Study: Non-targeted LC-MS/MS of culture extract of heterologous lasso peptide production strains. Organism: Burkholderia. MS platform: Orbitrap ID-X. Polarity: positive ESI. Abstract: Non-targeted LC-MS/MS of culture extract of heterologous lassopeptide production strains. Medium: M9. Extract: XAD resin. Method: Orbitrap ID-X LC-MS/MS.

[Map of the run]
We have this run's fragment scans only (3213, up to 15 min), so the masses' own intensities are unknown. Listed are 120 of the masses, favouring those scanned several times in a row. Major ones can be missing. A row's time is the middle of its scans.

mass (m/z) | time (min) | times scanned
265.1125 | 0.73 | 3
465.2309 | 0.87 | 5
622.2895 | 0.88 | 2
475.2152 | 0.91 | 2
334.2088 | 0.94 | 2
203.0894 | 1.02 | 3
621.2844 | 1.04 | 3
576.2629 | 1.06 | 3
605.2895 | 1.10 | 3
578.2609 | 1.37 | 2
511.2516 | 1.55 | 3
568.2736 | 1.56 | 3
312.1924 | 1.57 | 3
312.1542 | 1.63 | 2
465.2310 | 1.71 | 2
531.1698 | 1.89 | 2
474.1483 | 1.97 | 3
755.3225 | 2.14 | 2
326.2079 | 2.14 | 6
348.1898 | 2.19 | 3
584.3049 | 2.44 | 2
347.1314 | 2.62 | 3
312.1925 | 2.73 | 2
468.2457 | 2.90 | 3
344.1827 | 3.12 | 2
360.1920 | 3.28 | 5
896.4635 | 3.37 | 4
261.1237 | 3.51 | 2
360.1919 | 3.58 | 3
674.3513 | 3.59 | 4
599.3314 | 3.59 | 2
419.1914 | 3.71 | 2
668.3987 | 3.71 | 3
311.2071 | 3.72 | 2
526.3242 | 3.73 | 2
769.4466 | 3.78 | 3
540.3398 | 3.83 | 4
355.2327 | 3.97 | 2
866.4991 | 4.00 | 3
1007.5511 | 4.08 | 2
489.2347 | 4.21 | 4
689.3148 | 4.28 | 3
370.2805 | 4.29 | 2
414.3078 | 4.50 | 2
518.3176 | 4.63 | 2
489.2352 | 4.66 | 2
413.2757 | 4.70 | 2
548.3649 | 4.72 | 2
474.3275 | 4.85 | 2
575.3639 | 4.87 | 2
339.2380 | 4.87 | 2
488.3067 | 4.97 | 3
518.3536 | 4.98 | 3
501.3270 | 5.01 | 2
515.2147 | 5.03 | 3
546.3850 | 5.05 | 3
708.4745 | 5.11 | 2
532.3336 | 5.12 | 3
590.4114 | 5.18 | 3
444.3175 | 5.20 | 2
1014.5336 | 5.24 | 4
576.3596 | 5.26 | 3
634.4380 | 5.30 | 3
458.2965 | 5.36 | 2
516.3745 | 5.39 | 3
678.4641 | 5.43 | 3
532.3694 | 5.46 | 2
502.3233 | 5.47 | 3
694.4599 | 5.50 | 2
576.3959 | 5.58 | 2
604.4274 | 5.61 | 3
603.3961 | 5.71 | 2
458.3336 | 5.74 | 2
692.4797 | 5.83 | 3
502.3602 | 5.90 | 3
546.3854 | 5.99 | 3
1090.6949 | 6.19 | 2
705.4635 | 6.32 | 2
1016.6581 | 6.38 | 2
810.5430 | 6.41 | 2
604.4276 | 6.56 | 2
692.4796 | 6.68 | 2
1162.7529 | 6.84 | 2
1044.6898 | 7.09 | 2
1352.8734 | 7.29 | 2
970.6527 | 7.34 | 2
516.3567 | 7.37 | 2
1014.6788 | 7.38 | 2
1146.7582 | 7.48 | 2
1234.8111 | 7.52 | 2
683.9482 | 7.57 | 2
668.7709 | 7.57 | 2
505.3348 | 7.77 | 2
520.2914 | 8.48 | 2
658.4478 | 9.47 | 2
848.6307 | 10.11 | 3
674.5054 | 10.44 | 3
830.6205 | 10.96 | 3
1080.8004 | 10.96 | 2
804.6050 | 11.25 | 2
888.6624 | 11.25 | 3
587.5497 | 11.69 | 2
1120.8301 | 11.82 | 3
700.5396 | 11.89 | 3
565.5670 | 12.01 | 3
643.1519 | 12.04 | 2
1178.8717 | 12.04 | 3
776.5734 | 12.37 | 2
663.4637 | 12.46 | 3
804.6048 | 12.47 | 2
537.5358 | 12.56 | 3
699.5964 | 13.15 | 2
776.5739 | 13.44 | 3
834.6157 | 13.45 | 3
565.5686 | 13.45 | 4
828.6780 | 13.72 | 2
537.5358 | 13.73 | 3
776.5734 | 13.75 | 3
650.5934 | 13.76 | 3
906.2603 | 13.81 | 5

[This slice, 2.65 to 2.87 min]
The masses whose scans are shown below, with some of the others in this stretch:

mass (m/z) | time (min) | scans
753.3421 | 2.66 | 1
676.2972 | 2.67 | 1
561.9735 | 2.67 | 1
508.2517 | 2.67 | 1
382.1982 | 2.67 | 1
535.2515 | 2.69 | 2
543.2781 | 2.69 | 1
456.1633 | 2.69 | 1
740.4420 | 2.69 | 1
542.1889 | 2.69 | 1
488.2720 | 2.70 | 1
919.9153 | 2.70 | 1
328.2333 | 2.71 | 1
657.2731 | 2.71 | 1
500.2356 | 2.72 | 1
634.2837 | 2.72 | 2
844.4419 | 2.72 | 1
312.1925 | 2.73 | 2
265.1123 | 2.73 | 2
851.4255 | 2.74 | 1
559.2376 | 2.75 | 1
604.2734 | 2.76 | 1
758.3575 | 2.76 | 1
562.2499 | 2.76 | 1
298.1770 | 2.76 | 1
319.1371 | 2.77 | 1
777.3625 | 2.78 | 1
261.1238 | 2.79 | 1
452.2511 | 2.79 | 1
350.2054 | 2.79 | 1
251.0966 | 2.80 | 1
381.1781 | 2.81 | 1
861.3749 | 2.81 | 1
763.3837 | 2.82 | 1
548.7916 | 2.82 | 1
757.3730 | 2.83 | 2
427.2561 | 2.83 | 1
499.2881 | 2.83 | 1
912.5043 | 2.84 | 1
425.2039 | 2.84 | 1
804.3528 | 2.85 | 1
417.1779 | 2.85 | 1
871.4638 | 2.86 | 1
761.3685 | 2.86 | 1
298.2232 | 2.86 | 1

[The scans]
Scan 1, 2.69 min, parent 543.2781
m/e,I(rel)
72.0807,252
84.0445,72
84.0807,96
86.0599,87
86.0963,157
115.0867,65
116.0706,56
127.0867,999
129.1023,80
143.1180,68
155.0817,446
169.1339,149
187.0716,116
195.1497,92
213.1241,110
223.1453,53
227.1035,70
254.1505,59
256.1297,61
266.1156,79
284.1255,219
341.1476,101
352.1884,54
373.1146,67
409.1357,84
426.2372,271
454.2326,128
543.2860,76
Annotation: C23H39N6O9+; most likely C23H38N6O9 as [M+H]+. No structure assigned. This scan alone may not settle the call. Confidence 0.75.
Annotated peaks:
341.1476: C16H23NO7+•
284.1255: C14H20O6+•
256.1297: C11H18N3O4+
254.1505: C12H20N3O3+
213.1241: C10H17N2O3+
195.1497: C11H19N2O+
187.0716: C7H11N2O4+
169.1339: C9H17N2O+
155.0817: C7H11N2O2+
143.1180: C7H15N2O+
129.1023: C6H13N2O+
127.0867: C6H11N2O+
116.0706: C5H10NO2+
115.0867: C5H11N2O+
86.0963: C5H12N+
86.0599: C4H8NO+
84.0807: C5H10N+
84.0445: C4H6NO+
72.0807: C4H10N+

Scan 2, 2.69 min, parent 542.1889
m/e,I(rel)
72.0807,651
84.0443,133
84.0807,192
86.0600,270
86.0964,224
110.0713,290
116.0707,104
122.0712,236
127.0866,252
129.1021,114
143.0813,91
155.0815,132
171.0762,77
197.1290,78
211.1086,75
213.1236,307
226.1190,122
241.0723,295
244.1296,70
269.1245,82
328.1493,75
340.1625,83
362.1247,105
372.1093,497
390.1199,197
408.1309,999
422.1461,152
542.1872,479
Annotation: Ranked ion formulas (unconfirmed): C25H28N5O9+ 0.17. Precursor loses C6H12O6 to 362.1247. Fragments with one fitting formula: 171.0762 C7H11N2O3+, 155.0815 C7H11N2O2+, 143.0813 C6H11N2O2+, 129.1021 C6H13N2O+, 127.0866 C6H11N2O+, 122.0712 C6H8N3+, 116.0707 C5H10NO2+, 110.0713 C5H8N3+, 86.0964 C5H12N+, 86.0600 C4H8NO+, 84.0807 C5H10N+, 84.0443 C4H6NO+, 72.0807 C4H10N+.

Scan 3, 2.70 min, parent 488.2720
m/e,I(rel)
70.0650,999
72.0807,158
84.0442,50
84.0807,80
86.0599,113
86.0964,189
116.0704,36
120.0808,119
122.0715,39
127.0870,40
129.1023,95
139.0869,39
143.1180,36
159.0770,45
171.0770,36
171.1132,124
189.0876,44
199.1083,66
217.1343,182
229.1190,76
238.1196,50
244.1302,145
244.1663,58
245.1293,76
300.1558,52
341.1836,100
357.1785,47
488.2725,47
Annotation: Tentative composition C21H38N5O8+. Another ion of the same compound would help confirm this. Confidence 0.80.
Annotated peaks:
488.2725: precursor
300.1558: C13H22N3O5+
245.1293: C14H17N2O2+
244.1663: C11H22N3O3+
238.1196: C11H16N3O3+
229.1190: C10H17N2O4+
217.1343: C13H17N2O+
199.1083: C9H15N2O3+
189.0876: C7H13N2O4+
171.1132: C8H15N2O2+
159.0770: C6H11N2O3+
129.1023: C6H13N2O+
120.0808: C8H10N+
86.0964: C5H12N+
86.0599: C4H8NO+
84.0807: C5H10N+
84.0442: C4H6NO+
72.0807: C4H10N+
70.0650: C4H8N+

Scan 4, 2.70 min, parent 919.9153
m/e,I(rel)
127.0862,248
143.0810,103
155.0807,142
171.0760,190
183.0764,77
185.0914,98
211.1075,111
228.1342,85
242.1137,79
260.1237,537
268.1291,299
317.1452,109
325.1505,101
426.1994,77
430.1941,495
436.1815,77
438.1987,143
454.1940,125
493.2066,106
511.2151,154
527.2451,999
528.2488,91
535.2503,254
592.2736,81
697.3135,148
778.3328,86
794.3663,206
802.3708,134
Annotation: Fragments with one fitting formula: 171.0760 C7H11N2O3+, 143.0810 C6H11N2O2+, 127.0862 C6H11N2O+.

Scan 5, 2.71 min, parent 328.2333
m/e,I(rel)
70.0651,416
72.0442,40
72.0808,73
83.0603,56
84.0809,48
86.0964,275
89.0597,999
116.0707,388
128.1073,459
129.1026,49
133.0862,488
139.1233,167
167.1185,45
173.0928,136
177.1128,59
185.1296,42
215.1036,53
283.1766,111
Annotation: Tentative composition C14H34NO7+. Confidence 0.88. Likely class: Organooxygen compounds. This scan alone may not settle the call.
Annotated peaks:
89.0597: C4H9O2+

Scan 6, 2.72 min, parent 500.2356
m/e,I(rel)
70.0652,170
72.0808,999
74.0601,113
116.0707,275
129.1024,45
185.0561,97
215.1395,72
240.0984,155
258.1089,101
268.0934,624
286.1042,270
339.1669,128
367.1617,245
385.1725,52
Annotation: Tentative composition C21H34N5O9+. Confidence 0.69.
Annotated peaks:
385.1725: C16H25N4O7+
367.1617: C16H23N4O6+
339.1669: C15H23N4O5+
286.1042: C11H16N3O6+
268.0934: C11H14N3O5+
258.1089: C10H16N3O5+
240.0984: C10H14N3O4+
215.1395: C10H19N2O3+
185.0561: C7H9N2O4+
129.1024: C6H13N2O+
116.0707: C5H10NO2+
74.0601: C3H8NO+
72.0808: C4H10N+
70.0652: C4H8N+

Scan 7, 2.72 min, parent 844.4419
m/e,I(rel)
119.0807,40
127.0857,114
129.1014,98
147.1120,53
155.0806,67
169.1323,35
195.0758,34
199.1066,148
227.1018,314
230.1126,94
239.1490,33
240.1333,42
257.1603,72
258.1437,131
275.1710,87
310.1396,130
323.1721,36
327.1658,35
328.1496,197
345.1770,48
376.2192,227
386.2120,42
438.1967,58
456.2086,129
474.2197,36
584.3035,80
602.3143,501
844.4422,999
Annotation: Tentative composition C36H62N9O14+. Confidence 0.68.
Annotated peaks:
844.4422: precursor
345.1770: C14H25N4O6+
328.1496: C14H22N3O6+
310.1396: C14H20N3O5+
275.1710: C11H23N4O4+
258.1437: C9H18N6O3+•
257.1603: C11H21N4O3+
239.1490: C10H23O6+
227.1018: C10H15N2O4+
199.1066: C7H13N5O2+•
195.0758: C9H11N2O3+
155.0806: C7H11N2O2+
147.1120: C6H15N2O2+
129.1014: C6H13N2O+
127.0857: C6H11N2O+
119.0807: C4H11N2O2+

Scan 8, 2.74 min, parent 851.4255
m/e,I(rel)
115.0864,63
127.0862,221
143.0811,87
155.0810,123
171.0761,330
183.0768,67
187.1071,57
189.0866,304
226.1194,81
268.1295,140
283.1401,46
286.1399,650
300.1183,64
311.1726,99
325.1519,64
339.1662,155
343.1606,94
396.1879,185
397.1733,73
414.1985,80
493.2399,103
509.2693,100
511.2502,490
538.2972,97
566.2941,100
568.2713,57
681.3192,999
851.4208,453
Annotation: Fragments with one fitting formula: 171.0761 C7H11N2O3+, 155.0810 C7H11N2O2+, 143.0811 C6H11N2O2+, 127.0862 C6H11N2O+, 115.0864 C5H11N2O+.

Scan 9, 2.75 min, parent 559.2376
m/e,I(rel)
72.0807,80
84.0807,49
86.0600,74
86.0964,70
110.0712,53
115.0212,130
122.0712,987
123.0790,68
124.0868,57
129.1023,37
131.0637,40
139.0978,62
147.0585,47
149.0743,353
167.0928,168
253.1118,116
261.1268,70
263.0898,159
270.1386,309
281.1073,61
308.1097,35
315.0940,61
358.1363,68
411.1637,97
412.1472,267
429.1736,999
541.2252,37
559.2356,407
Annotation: C23H39N6O6S2+; most likely C23H38N6O6S2 as [M+H]+. No structure assigned. Confidence 0.82.
Possible structures for C23H38N6O6S2 [M+H]+ (probability):
CC(=C(CCO)SSCCNC(=O)CCNC(=O)C(O)C(C)(C)CO)N(C=O)Cc1cnc(C)nc1N (in silico), p=10%
something else, p=90%
Annotated peaks:
559.2356: precursor
429.1736: C17H29N6O3S2+
412.1472: C17H26N5O3S2+
411.1637: C17H27N6O2S2+
270.1386: C11H20N5OS+
253.1118: C11H17N4OS+
167.0928: C7H11N4O+
149.0743: C5H13N2OS+
147.0585: C5H11N2OS+
139.0978: C6H11N4+
124.0868: C6H10N3+
122.0712: C6H8N3+
115.0212: C5H7OS+
110.0712: C5H8N3+
86.0964: C5H12N+
86.0600: C4H8NO+
84.0807: C5H10N+
72.0807: C4H10N+

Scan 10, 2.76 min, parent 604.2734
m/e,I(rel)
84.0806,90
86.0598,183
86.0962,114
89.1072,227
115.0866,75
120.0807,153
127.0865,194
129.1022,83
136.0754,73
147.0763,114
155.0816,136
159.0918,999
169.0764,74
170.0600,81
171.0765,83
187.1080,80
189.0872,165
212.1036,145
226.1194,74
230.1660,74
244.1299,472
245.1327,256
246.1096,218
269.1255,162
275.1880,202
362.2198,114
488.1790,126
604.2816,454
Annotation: Tentative composition C27H38N7O9+. Confidence 0.57.
Annotated peaks:
275.1880: C17H25NO2+•
269.1255: C13H19NO5+•
246.1096: C10H12N7O+
245.1327: C19H17+
230.1660: C14H20N3+
226.1194: C10H16N3O3+
212.1036: C9H14N3O3+
189.0872: C7H13N2O4+
187.1080: C8H15N2O3+
171.0765: C7H11N2O3+
170.0600: C11H8NO+
169.0764: C11H9N2+
159.0918: C10H11N2+
155.0816: C7H11N2O2+
147.0763: C5H11N2O3+
136.0754: C8H10NO+
129.1022: C6H13N2O+
127.0865: C6H11N2O+
120.0807: C8H10N+
115.0866: C5H11N2O+
89.1072: C4H13N2+
86.0962: C5H12N+
86.0598: C4H8NO+
84.0806: C5H10N+

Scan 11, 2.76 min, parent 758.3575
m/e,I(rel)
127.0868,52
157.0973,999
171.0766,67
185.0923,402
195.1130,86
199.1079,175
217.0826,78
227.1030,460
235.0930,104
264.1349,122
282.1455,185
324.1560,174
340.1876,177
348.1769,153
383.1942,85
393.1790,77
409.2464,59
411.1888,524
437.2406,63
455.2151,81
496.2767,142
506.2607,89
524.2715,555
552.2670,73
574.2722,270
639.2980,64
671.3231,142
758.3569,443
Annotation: Tentative composition C32H52N7O14+. Confidence 0.68.
Annotated peaks:
758.3569: precursor
671.3231: C29H47N6O12+
639.2980: C28H43N6O11+
574.2722: C24H40N5O11+
437.2406: C21H33N4O6+
264.1349: C13H18N3O3+
199.1079: C9H15N2O3+
195.1130: C10H15N2O2+
185.0923: C8H13N2O3+
171.0766: C7H11N2O3+
157.0973: C7H13N2O2+
127.0868: C6H11N2O+

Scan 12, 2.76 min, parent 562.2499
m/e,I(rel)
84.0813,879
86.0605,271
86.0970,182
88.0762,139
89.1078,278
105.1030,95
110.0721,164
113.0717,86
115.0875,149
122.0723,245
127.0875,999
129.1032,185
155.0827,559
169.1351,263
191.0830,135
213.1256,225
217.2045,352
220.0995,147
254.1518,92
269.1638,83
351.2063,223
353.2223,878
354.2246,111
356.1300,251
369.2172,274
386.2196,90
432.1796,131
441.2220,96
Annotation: Fragments with one fitting formula: 89.1078 C4H13N2+, 88.0762 C4H10NO+, 86.0970 C5H12N+, 86.0605 C4H8NO+, 84.0813 C5H10N+.

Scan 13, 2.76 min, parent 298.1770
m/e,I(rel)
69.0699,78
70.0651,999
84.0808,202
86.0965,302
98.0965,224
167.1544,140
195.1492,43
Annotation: C14H24N3O4+; most likely C14H23N3O4 as [M+H]+. No structure assigned. Confidence 0.78.
Annotated peaks:
195.1492: C11H19N2O+
167.1544: C10H19N2+
98.0965: C6H12N+
86.0965: C5H12N+
84.0808: C5H10N+
70.0651: C4H8N+
69.0699: C5H9+

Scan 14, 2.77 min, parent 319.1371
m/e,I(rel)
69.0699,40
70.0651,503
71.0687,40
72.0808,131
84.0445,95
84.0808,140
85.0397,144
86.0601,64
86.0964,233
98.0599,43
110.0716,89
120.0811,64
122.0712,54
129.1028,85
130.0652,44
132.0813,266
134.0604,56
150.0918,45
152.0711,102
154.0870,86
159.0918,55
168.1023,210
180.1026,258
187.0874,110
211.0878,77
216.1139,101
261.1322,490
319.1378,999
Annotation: Fragments with one fitting formula: 168.1023 C9H14NO2+, 159.0918 C10H11N2+, 152.0711 C8H10NO2+, 150.0918 C9H12NO+, 132.0813 C9H10N+, 130.0652 C9H8N+, 122.0712 C6H8N3+, 120.0811 C8H10N+, 110.0716 C5H8N3+, 98.0599 C5H8NO+, 86.0964 C5H12N+, 86.0601 C4H8NO+, 85.0397 C3H5N2O+, 84.0808 C5H10N+, 84.0445 C4H6NO+, 72.0808 C4H10N+, 70.0651 C4H8N+, 69.0699 C5H9+.

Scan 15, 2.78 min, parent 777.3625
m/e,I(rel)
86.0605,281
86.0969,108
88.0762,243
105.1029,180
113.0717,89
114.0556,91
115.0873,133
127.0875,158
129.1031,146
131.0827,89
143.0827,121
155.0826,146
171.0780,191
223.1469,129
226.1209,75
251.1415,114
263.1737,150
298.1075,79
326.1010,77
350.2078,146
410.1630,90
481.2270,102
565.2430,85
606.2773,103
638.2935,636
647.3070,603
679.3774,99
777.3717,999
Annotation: Fragments with one fitting formula: 88.0762 C4H10NO+, 86.0969 C5H12N+, 86.0605 C4H8NO+.

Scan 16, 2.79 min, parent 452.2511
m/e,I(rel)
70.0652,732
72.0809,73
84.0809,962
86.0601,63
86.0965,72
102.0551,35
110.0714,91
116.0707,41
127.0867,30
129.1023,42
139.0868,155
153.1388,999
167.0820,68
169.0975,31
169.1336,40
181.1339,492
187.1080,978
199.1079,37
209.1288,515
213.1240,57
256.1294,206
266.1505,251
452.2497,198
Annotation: Tentative composition C21H34N5O6+. Confidence 0.52.
Annotated peaks:
452.2497: precursor
266.1505: C13H20N3O3+
256.1294: C11H18N3O4+
213.1240: C10H17N2O3+
209.1288: C11H17N2O2+
187.1080: C8H15N2O3+
181.1339: C10H17N2O+
169.1336: C9H17N2O+
167.0820: C8H11N2O2+
153.1388: C9H17N2+
139.0868: C7H11N2O+
129.1023: C6H13N2O+
116.0707: C5H10NO2+
110.0714: C5H8N3+
86.0965: C5H12N+
86.0601: C4H8NO+
84.0809: C5H10N+
72.0809: C4H10N+
70.0652: C4H8N+

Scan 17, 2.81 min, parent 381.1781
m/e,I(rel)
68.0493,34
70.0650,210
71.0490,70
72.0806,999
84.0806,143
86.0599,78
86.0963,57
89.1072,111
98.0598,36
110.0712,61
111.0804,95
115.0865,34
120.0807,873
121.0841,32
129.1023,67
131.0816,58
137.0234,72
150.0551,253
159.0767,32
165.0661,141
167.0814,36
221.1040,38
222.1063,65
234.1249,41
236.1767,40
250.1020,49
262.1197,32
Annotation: Ranked ion formulas (unconfirmed): C17H25N4O6+ 0.12. Fragments with one fitting formula: 131.0816 C5H11N2O2+, 129.1023 C6H13N2O+, 120.0807 C8H10N+, 111.0804 C7H11O+, 110.0712 C5H8N3+, 89.1072 C4H13N2+, 86.0963 C5H12N+, 86.0599 C4H8NO+, 84.0806 C5H10N+, 72.0806 C4H10N+, 71.0490 C4H7O+, 70.0650 C4H8N+.

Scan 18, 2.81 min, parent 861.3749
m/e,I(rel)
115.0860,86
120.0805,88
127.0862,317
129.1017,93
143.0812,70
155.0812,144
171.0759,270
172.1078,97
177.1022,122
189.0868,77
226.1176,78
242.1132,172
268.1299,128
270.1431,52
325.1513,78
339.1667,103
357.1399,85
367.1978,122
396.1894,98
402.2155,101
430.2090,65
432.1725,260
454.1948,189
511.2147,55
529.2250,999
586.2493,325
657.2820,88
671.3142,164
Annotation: Fragments with one fitting formula: 172.1078 C7H14N3O2+, 171.0759 C7H11N2O3+, 155.0812 C7H11N2O2+, 143.0812 C6H11N2O2+, 127.0862 C6H11N2O+, 120.0805 C8H10N+.

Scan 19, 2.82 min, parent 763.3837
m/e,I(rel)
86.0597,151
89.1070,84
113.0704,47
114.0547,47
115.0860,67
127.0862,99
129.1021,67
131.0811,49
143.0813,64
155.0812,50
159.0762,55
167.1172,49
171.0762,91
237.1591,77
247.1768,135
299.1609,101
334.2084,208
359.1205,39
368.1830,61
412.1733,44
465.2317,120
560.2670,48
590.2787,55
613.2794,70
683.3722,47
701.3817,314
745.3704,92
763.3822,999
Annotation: Precursor loses H2O to 745.3704. Fragments with one fitting formula: 171.0762 C7H11N2O3+, 159.0762 C6H11N2O3+, 155.0812 C7H11N2O2+, 143.0813 C6H11N2O2+, 131.0811 C5H11N2O2+, 129.1021 C6H13N2O+, 127.0862 C6H11N2O+, 114.0547 C5H8NO2+, 89.1070 C4H13N2+, 86.0597 C4H8NO+.

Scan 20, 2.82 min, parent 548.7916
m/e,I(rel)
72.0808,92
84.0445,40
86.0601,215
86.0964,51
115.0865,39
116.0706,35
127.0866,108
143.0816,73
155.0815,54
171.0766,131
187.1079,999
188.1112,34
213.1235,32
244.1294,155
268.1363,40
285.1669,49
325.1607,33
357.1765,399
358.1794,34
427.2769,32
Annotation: Fragments with one fitting formula: 171.0766 C7H11N2O3+, 155.0815 C7H11N2O2+, 143.0816 C6H11N2O2+, 127.0866 C6H11N2O+, 86.0964 C5H12N+, 86.0601 C4H8NO+, 72.0808 C4H10N+.

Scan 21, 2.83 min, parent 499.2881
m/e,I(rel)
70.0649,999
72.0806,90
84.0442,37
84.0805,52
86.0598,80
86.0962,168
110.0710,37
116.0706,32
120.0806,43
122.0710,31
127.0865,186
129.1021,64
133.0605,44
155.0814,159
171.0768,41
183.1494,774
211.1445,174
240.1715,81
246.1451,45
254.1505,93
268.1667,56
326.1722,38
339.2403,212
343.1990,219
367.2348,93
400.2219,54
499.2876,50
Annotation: C22H39N6O7+; most likely C22H38N6O7 as [M+H]+. No structure assigned. Confidence 0.76.
Annotated peaks:
499.2876: precursor
367.2348: C18H31N4O4+
343.1990: C17H29NO6+•
254.1505: C12H20N3O3+
246.1451: C10H20N3O4+
240.1715: C12H22N3O2+
211.1445: C11H19N2O2+
183.1494: C10H19N2O+
171.0768: C7H11N2O3+
155.0814: C7H11N2O2+
133.0605: C4H9N2O3+
129.1021: C6H13N2O+
127.0865: C6H11N2O+
120.0806: C8H10N+
86.0962: C5H12N+
86.0598: C4H8NO+
84.0805: C5H10N+
72.0806: C4H10N+
70.0649: C4H8N+

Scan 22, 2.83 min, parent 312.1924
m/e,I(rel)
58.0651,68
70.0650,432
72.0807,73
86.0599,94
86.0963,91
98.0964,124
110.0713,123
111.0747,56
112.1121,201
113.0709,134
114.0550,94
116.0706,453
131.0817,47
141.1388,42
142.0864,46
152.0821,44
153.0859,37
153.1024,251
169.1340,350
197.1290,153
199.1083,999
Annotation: C15H26N3O4+; most likely C15H25N3O4 as [M+H]+. No structure assigned. Confidence 0.85.
Possible structures for C15H25N3O4 [M+H]+ (probability):
CC(C)CC1NC(C)N(CC(=O)N2CCCC2C(=O)O)C1=O (in silico), p=14%
CC=C(NC(=O)C(N)CC(C)C)C(=O)N1CCCC1C(=O)O (in silico), p=3%
something else, p=83%
Annotated peaks:
199.1083: C9H15N2O3+
197.1290: C10H17N2O2+
169.1340: C9H17N2O+
153.1024: C8H13N2O+
152.0821: C7H10N3O+
142.0864: C7H12NO2+
141.1388: C8H17N2+
131.0817: C5H11N2O2+
116.0706: C5H10NO2+
114.0550: C5H8NO2+
113.0709: C5H9N2O+
112.1121: C7H14N+
110.0713: C5H8N3+
98.0964: C6H12N+
86.0963: C5H12N+
86.0599: C4H8NO+
72.0807: C4H10N+
70.0650: C4H8N+
58.0651: C3H8N+

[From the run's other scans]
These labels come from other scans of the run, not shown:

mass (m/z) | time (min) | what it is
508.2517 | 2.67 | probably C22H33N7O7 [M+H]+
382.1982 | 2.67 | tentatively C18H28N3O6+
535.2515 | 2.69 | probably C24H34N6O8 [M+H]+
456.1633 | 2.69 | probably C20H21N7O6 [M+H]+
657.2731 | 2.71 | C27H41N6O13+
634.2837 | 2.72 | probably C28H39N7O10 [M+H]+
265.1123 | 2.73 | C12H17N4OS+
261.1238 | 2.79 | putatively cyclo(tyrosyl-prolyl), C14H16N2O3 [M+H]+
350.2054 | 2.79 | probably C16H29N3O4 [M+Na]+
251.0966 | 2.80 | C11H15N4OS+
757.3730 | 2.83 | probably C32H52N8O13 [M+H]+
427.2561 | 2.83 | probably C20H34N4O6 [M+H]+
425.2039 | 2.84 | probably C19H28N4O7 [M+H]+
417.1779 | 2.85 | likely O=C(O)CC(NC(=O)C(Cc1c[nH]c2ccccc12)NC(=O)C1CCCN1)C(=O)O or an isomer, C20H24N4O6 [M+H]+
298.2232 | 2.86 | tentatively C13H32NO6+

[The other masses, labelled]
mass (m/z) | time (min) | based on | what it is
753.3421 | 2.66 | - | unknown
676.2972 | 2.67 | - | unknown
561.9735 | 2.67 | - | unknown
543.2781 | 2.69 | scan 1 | probably C23H38N6O9 [M+H]+
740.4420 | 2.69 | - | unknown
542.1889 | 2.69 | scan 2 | unknown
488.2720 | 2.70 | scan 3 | tentatively C21H38N5O8+
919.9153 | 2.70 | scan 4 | unknown
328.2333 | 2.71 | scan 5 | tentatively C14H34NO7+
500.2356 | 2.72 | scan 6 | tentatively C21H34N5O9+
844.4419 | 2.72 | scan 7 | tentatively C36H62N9O14+
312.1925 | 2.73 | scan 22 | probably C15H25N3O4 [M+H]+
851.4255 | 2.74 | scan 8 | unknown
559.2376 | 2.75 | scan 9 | probably C23H38N6O6S2 [M+H]+
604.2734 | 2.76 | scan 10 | tentatively C27H38N7O9+
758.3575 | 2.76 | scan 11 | tentatively C32H52N7O14+
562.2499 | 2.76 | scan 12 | unknown
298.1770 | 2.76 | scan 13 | probably C14H23N3O4 [M+H]+
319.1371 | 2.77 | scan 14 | unknown
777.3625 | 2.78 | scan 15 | unknown
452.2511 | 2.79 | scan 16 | tentatively C21H34N5O6+
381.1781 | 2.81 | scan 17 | unknown
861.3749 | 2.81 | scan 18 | unknown
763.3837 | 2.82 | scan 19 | unknown
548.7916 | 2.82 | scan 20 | unknown
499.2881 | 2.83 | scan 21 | probably C22H38N6O7 [M+H]+
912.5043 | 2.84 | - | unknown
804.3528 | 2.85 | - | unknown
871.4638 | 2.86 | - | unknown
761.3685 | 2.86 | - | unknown